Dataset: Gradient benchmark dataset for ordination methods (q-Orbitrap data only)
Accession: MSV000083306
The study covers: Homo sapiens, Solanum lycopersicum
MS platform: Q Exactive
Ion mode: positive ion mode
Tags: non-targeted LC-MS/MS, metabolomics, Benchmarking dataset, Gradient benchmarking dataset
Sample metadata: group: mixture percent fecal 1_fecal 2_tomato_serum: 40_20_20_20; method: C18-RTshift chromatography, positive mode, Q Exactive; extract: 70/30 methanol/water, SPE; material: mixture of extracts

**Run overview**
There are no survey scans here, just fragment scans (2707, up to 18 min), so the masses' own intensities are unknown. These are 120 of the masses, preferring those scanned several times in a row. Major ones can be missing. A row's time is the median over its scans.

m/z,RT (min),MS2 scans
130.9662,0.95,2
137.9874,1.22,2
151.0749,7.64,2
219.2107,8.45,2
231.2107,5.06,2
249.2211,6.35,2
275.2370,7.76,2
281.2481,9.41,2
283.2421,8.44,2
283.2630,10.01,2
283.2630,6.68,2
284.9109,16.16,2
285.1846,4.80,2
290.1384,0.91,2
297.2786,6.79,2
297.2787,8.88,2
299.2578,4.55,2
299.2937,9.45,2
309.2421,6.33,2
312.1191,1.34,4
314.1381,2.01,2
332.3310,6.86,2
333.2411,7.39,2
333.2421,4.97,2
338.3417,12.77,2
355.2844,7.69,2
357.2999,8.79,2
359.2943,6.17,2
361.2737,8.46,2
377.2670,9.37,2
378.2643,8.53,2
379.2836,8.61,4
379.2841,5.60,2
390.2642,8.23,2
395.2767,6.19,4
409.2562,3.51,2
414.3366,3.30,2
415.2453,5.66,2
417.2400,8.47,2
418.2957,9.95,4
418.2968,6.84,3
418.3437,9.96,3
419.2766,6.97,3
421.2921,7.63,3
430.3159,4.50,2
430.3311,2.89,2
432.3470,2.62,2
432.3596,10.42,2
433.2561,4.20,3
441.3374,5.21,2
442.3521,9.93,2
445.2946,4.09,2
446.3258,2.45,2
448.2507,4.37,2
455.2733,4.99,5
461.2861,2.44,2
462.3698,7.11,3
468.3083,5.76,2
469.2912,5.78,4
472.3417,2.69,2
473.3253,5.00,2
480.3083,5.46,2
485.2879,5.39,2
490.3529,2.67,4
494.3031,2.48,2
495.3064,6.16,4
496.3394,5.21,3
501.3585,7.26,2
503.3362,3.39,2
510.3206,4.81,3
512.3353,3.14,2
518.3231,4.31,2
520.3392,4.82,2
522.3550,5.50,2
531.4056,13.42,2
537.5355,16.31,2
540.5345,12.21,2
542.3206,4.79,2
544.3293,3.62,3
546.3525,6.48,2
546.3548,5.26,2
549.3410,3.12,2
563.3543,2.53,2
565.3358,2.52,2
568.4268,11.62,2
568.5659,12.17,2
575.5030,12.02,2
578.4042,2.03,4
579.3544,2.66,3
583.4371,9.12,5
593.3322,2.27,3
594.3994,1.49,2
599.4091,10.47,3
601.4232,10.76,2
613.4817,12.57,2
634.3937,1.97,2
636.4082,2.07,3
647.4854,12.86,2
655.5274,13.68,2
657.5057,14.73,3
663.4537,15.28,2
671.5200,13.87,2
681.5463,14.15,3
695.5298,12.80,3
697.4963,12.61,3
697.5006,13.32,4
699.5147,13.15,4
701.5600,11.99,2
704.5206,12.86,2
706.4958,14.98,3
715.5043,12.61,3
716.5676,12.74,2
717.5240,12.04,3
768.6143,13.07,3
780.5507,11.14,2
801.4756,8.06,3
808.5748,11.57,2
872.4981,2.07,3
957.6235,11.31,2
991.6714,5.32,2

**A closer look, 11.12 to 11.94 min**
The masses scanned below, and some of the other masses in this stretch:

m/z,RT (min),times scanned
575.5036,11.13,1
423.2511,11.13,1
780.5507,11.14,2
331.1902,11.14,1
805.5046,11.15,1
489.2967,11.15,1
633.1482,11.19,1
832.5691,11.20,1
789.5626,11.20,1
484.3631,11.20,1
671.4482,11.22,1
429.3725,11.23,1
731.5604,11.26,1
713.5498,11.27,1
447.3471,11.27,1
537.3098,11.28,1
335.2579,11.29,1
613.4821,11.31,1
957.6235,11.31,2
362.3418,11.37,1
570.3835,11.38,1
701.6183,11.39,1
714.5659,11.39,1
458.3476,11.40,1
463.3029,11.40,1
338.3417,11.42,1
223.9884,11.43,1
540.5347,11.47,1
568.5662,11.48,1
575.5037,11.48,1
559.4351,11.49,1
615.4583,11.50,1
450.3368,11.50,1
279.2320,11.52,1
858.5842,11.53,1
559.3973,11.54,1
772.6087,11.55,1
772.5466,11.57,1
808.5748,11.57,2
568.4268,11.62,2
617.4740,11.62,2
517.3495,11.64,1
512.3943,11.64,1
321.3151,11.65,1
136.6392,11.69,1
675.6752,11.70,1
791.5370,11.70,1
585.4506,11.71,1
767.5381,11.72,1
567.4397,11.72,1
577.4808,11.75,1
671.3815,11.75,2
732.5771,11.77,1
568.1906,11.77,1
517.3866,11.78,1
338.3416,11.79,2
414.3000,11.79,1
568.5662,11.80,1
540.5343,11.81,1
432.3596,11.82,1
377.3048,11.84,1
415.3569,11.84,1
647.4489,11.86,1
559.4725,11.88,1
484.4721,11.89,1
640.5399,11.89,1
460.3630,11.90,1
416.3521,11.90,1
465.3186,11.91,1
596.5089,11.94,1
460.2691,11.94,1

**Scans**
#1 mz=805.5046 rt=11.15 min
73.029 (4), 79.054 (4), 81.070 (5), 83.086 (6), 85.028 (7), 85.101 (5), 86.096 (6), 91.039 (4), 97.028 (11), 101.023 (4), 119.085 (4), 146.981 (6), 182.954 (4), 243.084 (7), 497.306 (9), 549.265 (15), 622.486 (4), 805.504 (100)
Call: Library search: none. No formula scored well. Fragments with one fitting formula: 119.085 C9H11+, 101.023 C4H5O3+, 97.028 C5H5O2+, 91.039 C3H7O3+, 86.096 C5H12N+, 85.101 C6H13+, 85.028 C4H5O2+, 83.086 C6H11+, 81.070 C6H9+, 79.054 C6H7+, 73.029 C3H5O2+.

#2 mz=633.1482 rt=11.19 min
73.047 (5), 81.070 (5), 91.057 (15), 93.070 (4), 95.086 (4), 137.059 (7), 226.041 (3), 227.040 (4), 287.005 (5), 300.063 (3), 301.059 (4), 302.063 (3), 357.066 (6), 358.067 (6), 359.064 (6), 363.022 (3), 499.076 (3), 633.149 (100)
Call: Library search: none. No formula scored well. Fragments with one fitting formula: 95.086 C7H11+, 93.070 C7H9+, 81.070 C6H9+.

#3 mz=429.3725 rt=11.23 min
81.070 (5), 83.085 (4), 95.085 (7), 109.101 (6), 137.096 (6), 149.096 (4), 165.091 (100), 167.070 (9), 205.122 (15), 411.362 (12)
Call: Composition C29H49O2+; not identified further. Likely class: Prenol lipids.
Fragment ions:
  m/z 81.070 C6H9+
  m/z 83.085 C6H11+
  m/z 95.085 C7H11+
  m/z 109.101 C8H13+
  m/z 137.096 C9H13O+
  m/z 149.096 C10H13O+
  m/z 165.091 C10H13O2+
  m/z 205.122 C13H17O2+
  m/z 411.362 C29H47O+ loss of H2O

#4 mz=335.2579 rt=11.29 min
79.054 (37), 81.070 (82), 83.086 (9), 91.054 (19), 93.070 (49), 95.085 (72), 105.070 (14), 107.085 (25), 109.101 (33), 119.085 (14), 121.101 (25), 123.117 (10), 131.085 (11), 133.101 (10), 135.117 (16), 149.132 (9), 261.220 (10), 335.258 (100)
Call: Composition C21H35O3+; not identified further.
Fragment ions:
  m/z 79.054 C6H7+
  m/z 81.070 C6H9+
  m/z 83.086 C6H11+
  m/z 91.054 C7H7+
  m/z 93.070 C7H9+
  m/z 95.085 C7H11+
  m/z 105.070 C8H9+
  m/z 107.085 C8H11+
  m/z 109.101 C8H13+
  m/z 119.085 C9H11+
  m/z 131.085 C10H11+
  m/z 149.132 C11H17+
  m/z 261.220 C18H29O+ loss of C3H6O2
  m/z 335.258 C21H35O3+ precursor

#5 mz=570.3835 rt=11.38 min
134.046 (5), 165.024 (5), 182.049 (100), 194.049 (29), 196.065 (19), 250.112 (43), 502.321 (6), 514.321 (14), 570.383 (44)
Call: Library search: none. No formula scored well. Neutral losses: C4H8 to 514.321. Fragments with one fitting formula: 134.046 C5H4N5+.

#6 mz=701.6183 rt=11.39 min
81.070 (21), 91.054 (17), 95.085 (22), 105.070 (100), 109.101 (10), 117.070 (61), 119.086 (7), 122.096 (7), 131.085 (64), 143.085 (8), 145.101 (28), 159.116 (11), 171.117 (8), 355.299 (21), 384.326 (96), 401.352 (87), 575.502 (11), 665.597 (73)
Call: Ion formula probably C44H81N2O4+.
Fragment ions:
  m/z 81.070 C6H9+
  m/z 91.054 C7H7+
  m/z 95.085 C7H11+
  m/z 105.070 C8H9+
  m/z 109.101 C8H13+
  m/z 117.070 C9H9+
  m/z 119.086 C9H11+
  m/z 122.096 C8H12N+
  m/z 131.085 C10H11+
  m/z 143.085 C11H11+
  m/z 145.101 C11H13+
  m/z 159.116 C12H15+
  m/z 171.117 C13H15+
  m/z 355.299 C25H39O+
  m/z 384.326 C26H42NO+
  m/z 401.352 C26H45N2O+
  m/z 575.502 C37H67O4+
  m/z 665.597 C44H77N2O2+ loss of 2 H2O
Candidates for C44H80N2O4 [M+H]+, with the chance of each:
  CCCCCCC(O)CCCCCCCCCCC(=O)NCc1cccc(CNC(=O)CCCCCCCCCCC(O)CCCCCC)c1 48%
  other 52%

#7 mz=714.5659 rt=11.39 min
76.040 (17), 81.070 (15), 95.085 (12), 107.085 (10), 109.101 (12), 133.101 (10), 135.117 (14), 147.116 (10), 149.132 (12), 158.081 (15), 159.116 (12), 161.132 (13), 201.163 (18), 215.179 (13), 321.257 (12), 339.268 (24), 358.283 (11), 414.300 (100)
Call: Likely formula C44H75NO6 ([M+H]+, ion C44H76NO6+). Likely class: Steroids and steroid derivatives.
Fragment ions:
  m/z 76.040 C2H6NO2+
  m/z 81.070 C6H9+
  m/z 95.085 C7H11+
  m/z 107.085 C8H11+
  m/z 109.101 C8H13+
  m/z 147.116 C11H15+
  m/z 149.132 C11H17+
  m/z 158.081 C7H12NO3+
  m/z 159.116 C12H15+
  m/z 161.132 C12H17+
  m/z 215.179 C16H23+
  m/z 321.257 C24H33+
  m/z 339.268 C24H35O+
  m/z 414.300 C26H40NO3+
Candidates for C44H75NO6 [M+H]+, with the chance of each:
  CCCCCCCCC=CCCCCCCCC(=O)OC1CCC2(C)C(CCC3C2CC(O)C2(C)C(C(C)CCC(=O)NCC(=O)O)CCC32)C1 (in silico) 12%
  CCCCCCCCC=CCCCCCCCC(=O)OC1CC2CC(O)CCC2(C)C2CCC3(C)C(C(C)CCC(=O)NCC(=O)O)CCC3C12 (in silico) 4%
  other 84%

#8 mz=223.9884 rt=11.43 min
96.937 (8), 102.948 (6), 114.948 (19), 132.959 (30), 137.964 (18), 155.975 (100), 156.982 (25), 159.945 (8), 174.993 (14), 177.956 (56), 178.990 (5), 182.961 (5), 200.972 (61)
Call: Reads as inorganic or metal-containing ion.

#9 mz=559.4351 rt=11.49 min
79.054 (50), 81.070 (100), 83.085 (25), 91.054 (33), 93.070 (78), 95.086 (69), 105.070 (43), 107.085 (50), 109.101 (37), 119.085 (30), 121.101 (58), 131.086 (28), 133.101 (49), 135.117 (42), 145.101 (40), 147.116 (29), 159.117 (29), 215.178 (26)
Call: Composition C35H59O5+; not identified further.
Fragment ions:
  m/z 79.054 C6H7+
  m/z 81.070 C6H9+
  m/z 83.085 C6H11+
  m/z 91.054 C7H7+
  m/z 93.070 C7H9+
  m/z 95.086 C7H11+
  m/z 105.070 C8H9+
  m/z 107.085 C8H11+
  m/z 109.101 C8H13+
  m/z 119.085 C9H11+
  m/z 131.086 C10H11+
  m/z 145.101 C11H13+
  m/z 147.116 C11H15+
  m/z 159.117 C12H15+

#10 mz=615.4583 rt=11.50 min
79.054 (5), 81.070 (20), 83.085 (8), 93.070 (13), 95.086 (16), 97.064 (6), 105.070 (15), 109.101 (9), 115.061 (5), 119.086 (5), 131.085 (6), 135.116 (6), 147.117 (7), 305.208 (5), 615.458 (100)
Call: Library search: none. Tentative formulas, best first: C36H64NaO6+ 0.11. Fragments with one fitting formula: 147.117 C11H15+, 109.101 C8H13+, 105.070 C8H9+, 97.064 C6H9O+, 95.086 C7H11+, 93.070 C7H9+, 83.085 C6H11+, 81.070 C6H9+, 79.054 C6H7+.

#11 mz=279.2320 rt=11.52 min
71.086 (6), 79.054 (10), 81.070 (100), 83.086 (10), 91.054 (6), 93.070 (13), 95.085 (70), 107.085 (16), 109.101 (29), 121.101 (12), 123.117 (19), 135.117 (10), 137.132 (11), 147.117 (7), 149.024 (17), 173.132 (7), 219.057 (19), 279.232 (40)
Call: Probably FA 18:3, C18H30O2, as [M+H]+.
Fragment ions:
  m/z 71.086 C5H11+
  m/z 79.054 C6H7+
  m/z 81.070 C6H9+
  m/z 83.086 C6H11+
  m/z 91.054 C7H7+
  m/z 93.070 C7H9+
  m/z 95.085 C7H11+
  m/z 107.085 C8H11+
  m/z 109.101 C8H13+
  m/z 137.132 C10H17+
  m/z 147.117 C11H15+
  m/z 279.232 C18H31O2+ precursor

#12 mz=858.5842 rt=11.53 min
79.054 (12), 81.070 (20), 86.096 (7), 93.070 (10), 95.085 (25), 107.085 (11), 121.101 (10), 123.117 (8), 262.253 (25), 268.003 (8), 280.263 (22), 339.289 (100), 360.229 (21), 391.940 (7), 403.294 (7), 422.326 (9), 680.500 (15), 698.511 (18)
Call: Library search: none. No formula scored well. Fragments with one fitting formula: 107.085 C8H11+, 95.085 C7H11+, 93.070 C7H9+, 86.096 C5H12N+, 81.070 C6H9+, 79.054 C6H7+.

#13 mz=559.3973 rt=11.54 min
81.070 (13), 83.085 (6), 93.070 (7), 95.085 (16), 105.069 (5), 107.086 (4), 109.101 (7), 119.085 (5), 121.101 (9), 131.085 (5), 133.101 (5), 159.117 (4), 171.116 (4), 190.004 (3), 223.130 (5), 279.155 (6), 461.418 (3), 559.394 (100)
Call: Ion formula probably C32H56NaO6+.
Fragment ions:
  m/z 81.070 C6H9+
  m/z 83.085 C6H11+
  m/z 93.070 C7H9+
  m/z 95.085 C7H11+
  m/z 105.069 C8H9+
  m/z 107.086 C8H11+
  m/z 109.101 C8H13+
  m/z 119.085 C9H11+
  m/z 131.085 C10H11+
  m/z 159.117 C12H15+
  m/z 171.116 C13H15+
  m/z 223.130 C11H20NaO3+
  m/z 559.394 C32H56NaO6+ precursor

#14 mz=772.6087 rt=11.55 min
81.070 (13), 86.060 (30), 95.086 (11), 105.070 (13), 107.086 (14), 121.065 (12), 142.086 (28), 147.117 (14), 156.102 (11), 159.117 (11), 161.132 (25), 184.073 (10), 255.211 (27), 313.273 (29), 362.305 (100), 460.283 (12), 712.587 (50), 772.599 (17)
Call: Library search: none. No formula scored well. Neutral losses: C2H4O2 to 712.587. Fragments with one fitting formula: 161.132 C12H17+, 159.117 C12H15+, 156.102 C8H14NO2+, 147.117 C11H15+, 142.086 C7H12NO2+, 121.065 C8H9O+, 107.086 C8H11+, 105.070 C8H9+, 95.086 C7H11+, 86.060 C4H8NO+, 81.070 C6H9+.

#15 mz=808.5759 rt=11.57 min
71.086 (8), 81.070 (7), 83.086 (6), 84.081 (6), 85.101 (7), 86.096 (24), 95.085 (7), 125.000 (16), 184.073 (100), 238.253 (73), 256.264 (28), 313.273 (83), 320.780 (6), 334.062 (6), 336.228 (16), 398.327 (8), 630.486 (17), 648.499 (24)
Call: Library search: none. No formula scored well. Fragments with one fitting formula: 95.085 C7H11+, 86.096 C5H12N+, 85.101 C6H13+, 84.081 C5H10N+, 83.086 C6H11+, 81.070 C6H9+, 71.086 C5H11+.

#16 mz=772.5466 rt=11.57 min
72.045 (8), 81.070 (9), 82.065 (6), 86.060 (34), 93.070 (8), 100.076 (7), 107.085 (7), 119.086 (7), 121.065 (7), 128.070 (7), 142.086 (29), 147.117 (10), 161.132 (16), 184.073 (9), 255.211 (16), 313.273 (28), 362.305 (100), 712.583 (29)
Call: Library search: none. No formula scored well. Fragments with one fitting formula: 161.132 C12H17+, 147.117 C11H15+, 142.086 C7H12NO2+, 128.070 C6H10NO2+, 121.065 C8H9O+, 119.086 C9H11+, 107.085 C8H11+, 100.076 C5H10NO+, 93.070 C7H9+, 86.060 C4H8NO+, 82.065 C5H8N+, 81.070 C6H9+, 72.045 C3H6NO+.

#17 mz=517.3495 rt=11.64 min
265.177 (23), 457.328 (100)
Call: Ion formula probably C29H50NaO6+.
Fragment ions:
  m/z 265.177 C14H26NaO3+
  m/z 457.328 C27H46NaO4+ loss of C2H4O2

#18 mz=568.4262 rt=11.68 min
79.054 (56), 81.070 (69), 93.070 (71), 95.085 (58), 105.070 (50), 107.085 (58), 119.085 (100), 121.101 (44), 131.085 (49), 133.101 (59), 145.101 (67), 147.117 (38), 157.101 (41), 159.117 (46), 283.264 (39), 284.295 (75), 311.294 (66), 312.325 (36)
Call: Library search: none. Tentative formulas, best first: C38H54N3O+ 0.36. Fragments with one fitting formula: 159.117 C12H15+, 157.101 C12H13+, 147.117 C11H15+, 145.101 C11H13+, 131.085 C10H11+, 119.085 C9H11+, 107.085 C8H11+, 105.070 C8H9+, 95.085 C7H11+, 93.070 C7H9+, 81.070 C6H9+, 79.054 C6H7+.

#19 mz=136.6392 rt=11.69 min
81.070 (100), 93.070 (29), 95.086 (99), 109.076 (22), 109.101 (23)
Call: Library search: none. No formula scored well.

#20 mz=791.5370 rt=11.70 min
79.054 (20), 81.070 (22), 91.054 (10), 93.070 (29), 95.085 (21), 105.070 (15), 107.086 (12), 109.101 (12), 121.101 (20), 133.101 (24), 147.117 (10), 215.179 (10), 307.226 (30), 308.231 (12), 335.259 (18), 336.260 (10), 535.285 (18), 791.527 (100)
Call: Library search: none. No formula scored well. Fragments with one fitting formula: 147.117 C11H15+, 109.101 C8H13+, 107.086 C8H11+, 105.070 C8H9+, 95.085 C7H11+, 93.070 C7H9+, 91.054 C7H7+, 81.070 C6H9+, 79.054 C6H7+.

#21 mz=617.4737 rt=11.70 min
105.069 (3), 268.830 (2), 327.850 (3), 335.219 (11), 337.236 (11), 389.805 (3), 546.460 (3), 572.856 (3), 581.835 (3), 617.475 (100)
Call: Ion formula probably C36H66NaO6+. This scan alone may not settle the call.
Fragment ions:
  m/z 105.069 C8H9+
  m/z 335.219 C18H32NaO4+
  m/z 337.236 C18H34NaO4+
  m/z 617.475 C36H66NaO6+ precursor

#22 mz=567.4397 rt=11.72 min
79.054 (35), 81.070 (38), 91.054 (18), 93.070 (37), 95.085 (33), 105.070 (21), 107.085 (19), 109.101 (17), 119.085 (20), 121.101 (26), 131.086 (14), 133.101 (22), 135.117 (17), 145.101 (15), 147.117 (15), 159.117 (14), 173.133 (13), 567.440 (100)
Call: Ion formula probably C37H59O4+.
Fragment ions:
  m/z 79.054 C6H7+
  m/z 81.070 C6H9+
  m/z 91.054 C7H7+
  m/z 93.070 C7H9+
  m/z 95.085 C7H11+
  m/z 105.070 C8H9+
  m/z 107.085 C8H11+
  m/z 109.101 C8H13+
  m/z 119.085 C9H11+
  m/z 131.086 C10H11+
  m/z 145.101 C11H13+
  m/z 147.117 C11H15+
  m/z 159.117 C12H15+
  m/z 173.133 C13H17+
  m/z 567.440 C37H59O4+ precursor

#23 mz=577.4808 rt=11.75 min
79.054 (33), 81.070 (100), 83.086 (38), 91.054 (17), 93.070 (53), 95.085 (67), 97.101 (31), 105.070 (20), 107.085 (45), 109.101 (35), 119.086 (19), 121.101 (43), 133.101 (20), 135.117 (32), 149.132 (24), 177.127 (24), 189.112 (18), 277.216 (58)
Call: Ion formula probably C36H65O5+. Another ion of the same compound would help confirm this.
Fragment ions:
  m/z 79.054 C6H7+
  m/z 81.070 C6H9+
  m/z 83.086 C6H11+
  m/z 91.054 C7H7+
  m/z 93.070 C7H9+
  m/z 95.085 C7H11+
  m/z 97.101 C7H13+
  m/z 105.070 C8H9+
  m/z 107.085 C8H11+
  m/z 109.101 C8H13+
  m/z 119.086 C9H11+
  m/z 149.132 C11H17+
  m/z 177.127 C12H17O+
  m/z 189.112 C9H17O4+
  m/z 277.216 C18H29O2+

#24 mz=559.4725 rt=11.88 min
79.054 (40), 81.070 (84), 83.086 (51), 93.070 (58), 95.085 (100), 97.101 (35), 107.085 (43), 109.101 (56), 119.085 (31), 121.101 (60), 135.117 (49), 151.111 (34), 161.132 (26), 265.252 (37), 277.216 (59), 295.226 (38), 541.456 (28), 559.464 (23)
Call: Composition C36H63O4+; not identified further.
Fragment ions:
  m/z 79.054 C6H7+
  m/z 81.070 C6H9+
  m/z 83.086 C6H11+
  m/z 93.070 C7H9+
  m/z 95.085 C7H11+
  m/z 97.101 C7H13+
  m/z 107.085 C8H11+
  m/z 109.101 C8H13+
  m/z 119.085 C9H11+
  m/z 151.111 C10H15O+
  m/z 161.132 C12H17+
  m/z 265.252 C18H33O+
  m/z 277.216 C18H29O2+
  m/z 295.226 C18H31O3+

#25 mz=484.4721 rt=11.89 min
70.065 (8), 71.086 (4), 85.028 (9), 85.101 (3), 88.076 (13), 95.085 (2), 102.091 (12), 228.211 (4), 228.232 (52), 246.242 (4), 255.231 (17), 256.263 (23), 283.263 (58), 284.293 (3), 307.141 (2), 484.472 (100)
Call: Ion formula probably C30H62NO3+.
Fragment ions:
  m/z 70.065 C4H8N+
  m/z 71.086 C5H11+
  m/z 85.028 C4H5O2+
  m/z 85.101 C6H13+
  m/z 88.076 C4H10NO+
  m/z 95.085 C7H11+
  m/z 102.091 C5H12NO+
  m/z 228.232 C14H30NO+
  m/z 246.242 C14H32NO2+
  m/z 255.231 C16H31O2+
  m/z 256.263 C16H34NO+
  m/z 283.263 C18H35O2+
  m/z 484.472 C30H62NO3+ precursor

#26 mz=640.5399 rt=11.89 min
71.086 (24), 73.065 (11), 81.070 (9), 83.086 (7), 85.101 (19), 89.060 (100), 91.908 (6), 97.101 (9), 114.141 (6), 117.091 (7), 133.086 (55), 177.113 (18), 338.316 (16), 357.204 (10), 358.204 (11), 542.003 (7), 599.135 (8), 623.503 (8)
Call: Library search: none. No formula scored well. Fragments with one fitting formula: 117.091 C6H13O2+, 97.101 C7H13+, 89.060 C4H9O2+, 85.101 C6H13+, 83.086 C6H11+, 81.070 C6H9+, 73.065 C4H9O+.

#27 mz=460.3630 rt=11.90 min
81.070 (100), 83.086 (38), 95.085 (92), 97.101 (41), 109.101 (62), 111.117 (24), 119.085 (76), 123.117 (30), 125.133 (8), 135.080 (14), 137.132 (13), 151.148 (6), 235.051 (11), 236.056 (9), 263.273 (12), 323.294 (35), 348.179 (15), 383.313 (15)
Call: Likely formula C25H46O6 ([M+NH4]+, ion C25H50NO6+).
Fragment ions:
  m/z 81.070 C6H9+
  m/z 83.086 C6H11+
  m/z 95.085 C7H11+
  m/z 97.101 C7H13+
  m/z 109.101 C8H13+
  m/z 111.117 C8H15+
  m/z 119.085 C9H11+
  m/z 125.133 C9H17+
  m/z 135.080 C9H11O+
  m/z 137.132 C10H17+
  m/z 151.148 C11H19+
  m/z 263.273 C19H35+
  m/z 323.294 C21H39O2+

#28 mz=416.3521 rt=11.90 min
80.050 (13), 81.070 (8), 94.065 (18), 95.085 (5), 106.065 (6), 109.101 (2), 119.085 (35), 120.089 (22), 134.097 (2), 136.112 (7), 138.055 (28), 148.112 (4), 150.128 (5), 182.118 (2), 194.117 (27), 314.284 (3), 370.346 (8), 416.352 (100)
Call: Composition C27H46NO2+; not identified further.
Fragment ions:
  m/z 80.050 C5H6N+
  m/z 81.070 C6H9+
  m/z 94.065 C6H8N+
  m/z 95.085 C7H11+
  m/z 106.065 C7H8N+
  m/z 109.101 C8H13+
  m/z 119.085 C9H11+
  m/z 134.097 C9H12N+
  m/z 136.112 C9H14N+
  m/z 138.055 C7H8NO2+
  m/z 148.112 C10H14N+
  m/z 150.128 C10H16N+
  m/z 182.118 C10H16NO2+
  m/z 194.117 C11H16NO2+
  m/z 314.284 C22H36N+
  m/z 370.346 C26H44N+ loss of CH2O2
  m/z 416.352 C27H46NO2+ precursor

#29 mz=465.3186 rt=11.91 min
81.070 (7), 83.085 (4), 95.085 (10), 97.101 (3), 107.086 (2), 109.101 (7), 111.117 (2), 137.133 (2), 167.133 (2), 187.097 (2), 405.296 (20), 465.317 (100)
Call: Elutes with scan 27, and together they fit one molecule, C25H46O6, as [M+NH4]+ there and [M+Na]+ here. So this ion is probably C25H46NaO6+.
Fragment ions:
  m/z 81.070 C6H9+
  m/z 83.085 C6H11+
  m/z 95.085 C7H11+
  m/z 97.101 C7H13+
  m/z 107.086 C8H11+
  m/z 109.101 C8H13+
  m/z 111.117 C8H15+
  m/z 137.133 C10H17+
  m/z 187.097 C9H15O4+
  m/z 405.296 C23H42NaO4+ loss of C2H4O2
  m/z 465.317 C25H46NaO6+ precursor
Candidates for C25H46O6 [M+Na]+, with the chance of each:
  CCCCCCCCCCCCCCCCC(OC(C)=O)C(COC(C)=O)OC(C)=O (in silico) 9%
  other 91%

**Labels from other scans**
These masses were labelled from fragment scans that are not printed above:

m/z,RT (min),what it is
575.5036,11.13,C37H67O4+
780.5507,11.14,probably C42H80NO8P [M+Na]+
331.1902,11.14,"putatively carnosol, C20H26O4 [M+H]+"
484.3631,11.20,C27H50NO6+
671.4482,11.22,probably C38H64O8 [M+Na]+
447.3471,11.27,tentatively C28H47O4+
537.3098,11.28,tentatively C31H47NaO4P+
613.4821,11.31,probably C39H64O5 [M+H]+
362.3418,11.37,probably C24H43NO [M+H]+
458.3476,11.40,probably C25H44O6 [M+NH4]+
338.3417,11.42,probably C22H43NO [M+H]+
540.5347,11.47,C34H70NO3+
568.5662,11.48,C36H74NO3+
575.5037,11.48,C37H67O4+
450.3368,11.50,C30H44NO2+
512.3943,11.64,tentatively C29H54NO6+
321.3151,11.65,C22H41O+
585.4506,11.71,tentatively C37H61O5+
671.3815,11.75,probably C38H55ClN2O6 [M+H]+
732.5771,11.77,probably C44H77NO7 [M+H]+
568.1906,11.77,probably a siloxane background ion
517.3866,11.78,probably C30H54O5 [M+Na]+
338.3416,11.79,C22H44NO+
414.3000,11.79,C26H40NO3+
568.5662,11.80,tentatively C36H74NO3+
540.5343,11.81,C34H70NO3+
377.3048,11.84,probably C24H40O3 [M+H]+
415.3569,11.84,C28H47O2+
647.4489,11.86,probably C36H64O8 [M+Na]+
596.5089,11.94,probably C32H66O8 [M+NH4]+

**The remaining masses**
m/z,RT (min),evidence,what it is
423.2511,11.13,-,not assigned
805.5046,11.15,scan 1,not assigned
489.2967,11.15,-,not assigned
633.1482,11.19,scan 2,not assigned
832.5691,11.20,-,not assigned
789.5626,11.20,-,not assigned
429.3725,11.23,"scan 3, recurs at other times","C29H49O2+ (perhaps background, or a peak's tail)"
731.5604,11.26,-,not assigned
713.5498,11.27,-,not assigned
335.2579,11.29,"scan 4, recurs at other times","C21H35O3+ (perhaps background, or a peak's tail)"
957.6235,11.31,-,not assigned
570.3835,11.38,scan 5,not assigned
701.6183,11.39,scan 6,tentatively C44H81N2O4+
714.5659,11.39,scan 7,probably C44H75NO6 [M+H]+
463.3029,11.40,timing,probably [M+Na]+ of the molecule that gives 458.3476 (C25H44O6)
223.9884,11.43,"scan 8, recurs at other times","probably an inorganic or metal-containing ion (perhaps background, or a peak's tail)"
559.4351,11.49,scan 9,C35H59O5+
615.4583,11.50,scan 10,not assigned
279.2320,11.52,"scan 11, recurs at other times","likely FA 18:3, C18H30O2 [M+H]+ (perhaps background, or a peak's tail)"
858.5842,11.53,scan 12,not assigned
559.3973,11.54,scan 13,tentatively C32H56NaO6+
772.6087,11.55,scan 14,not assigned
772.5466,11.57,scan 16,not assigned
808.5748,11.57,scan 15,not assigned
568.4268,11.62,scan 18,not assigned
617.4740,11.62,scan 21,tentatively C36H66NaO6+
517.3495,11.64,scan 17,tentatively C29H50NaO6+
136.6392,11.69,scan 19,not assigned
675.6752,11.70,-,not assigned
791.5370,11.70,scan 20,not assigned
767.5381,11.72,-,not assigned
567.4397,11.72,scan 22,tentatively C37H59O4+
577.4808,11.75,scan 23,tentatively C36H65O5+
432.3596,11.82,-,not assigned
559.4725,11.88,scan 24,C36H63O4+
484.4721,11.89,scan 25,tentatively C30H62NO3+
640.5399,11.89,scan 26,not assigned
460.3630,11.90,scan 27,probably C25H46O6 [M+NH4]+
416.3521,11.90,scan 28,C27H46NO2+
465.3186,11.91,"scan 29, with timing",probably [M+Na]+ of the molecule that gives 460.3630 (C25H46O6)
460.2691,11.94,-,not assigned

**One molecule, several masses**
- At 11.40 min, 2 masses probably come from one molecule, C25H44O6: 458.3476 [M+NH4]+ and 463.3029 [M+Na]+.
- At 11.90 min, 2 masses probably come from one molecule, C25H46O6: 460.3630 [M+NH4]+ and 465.3186 [M+Na]+.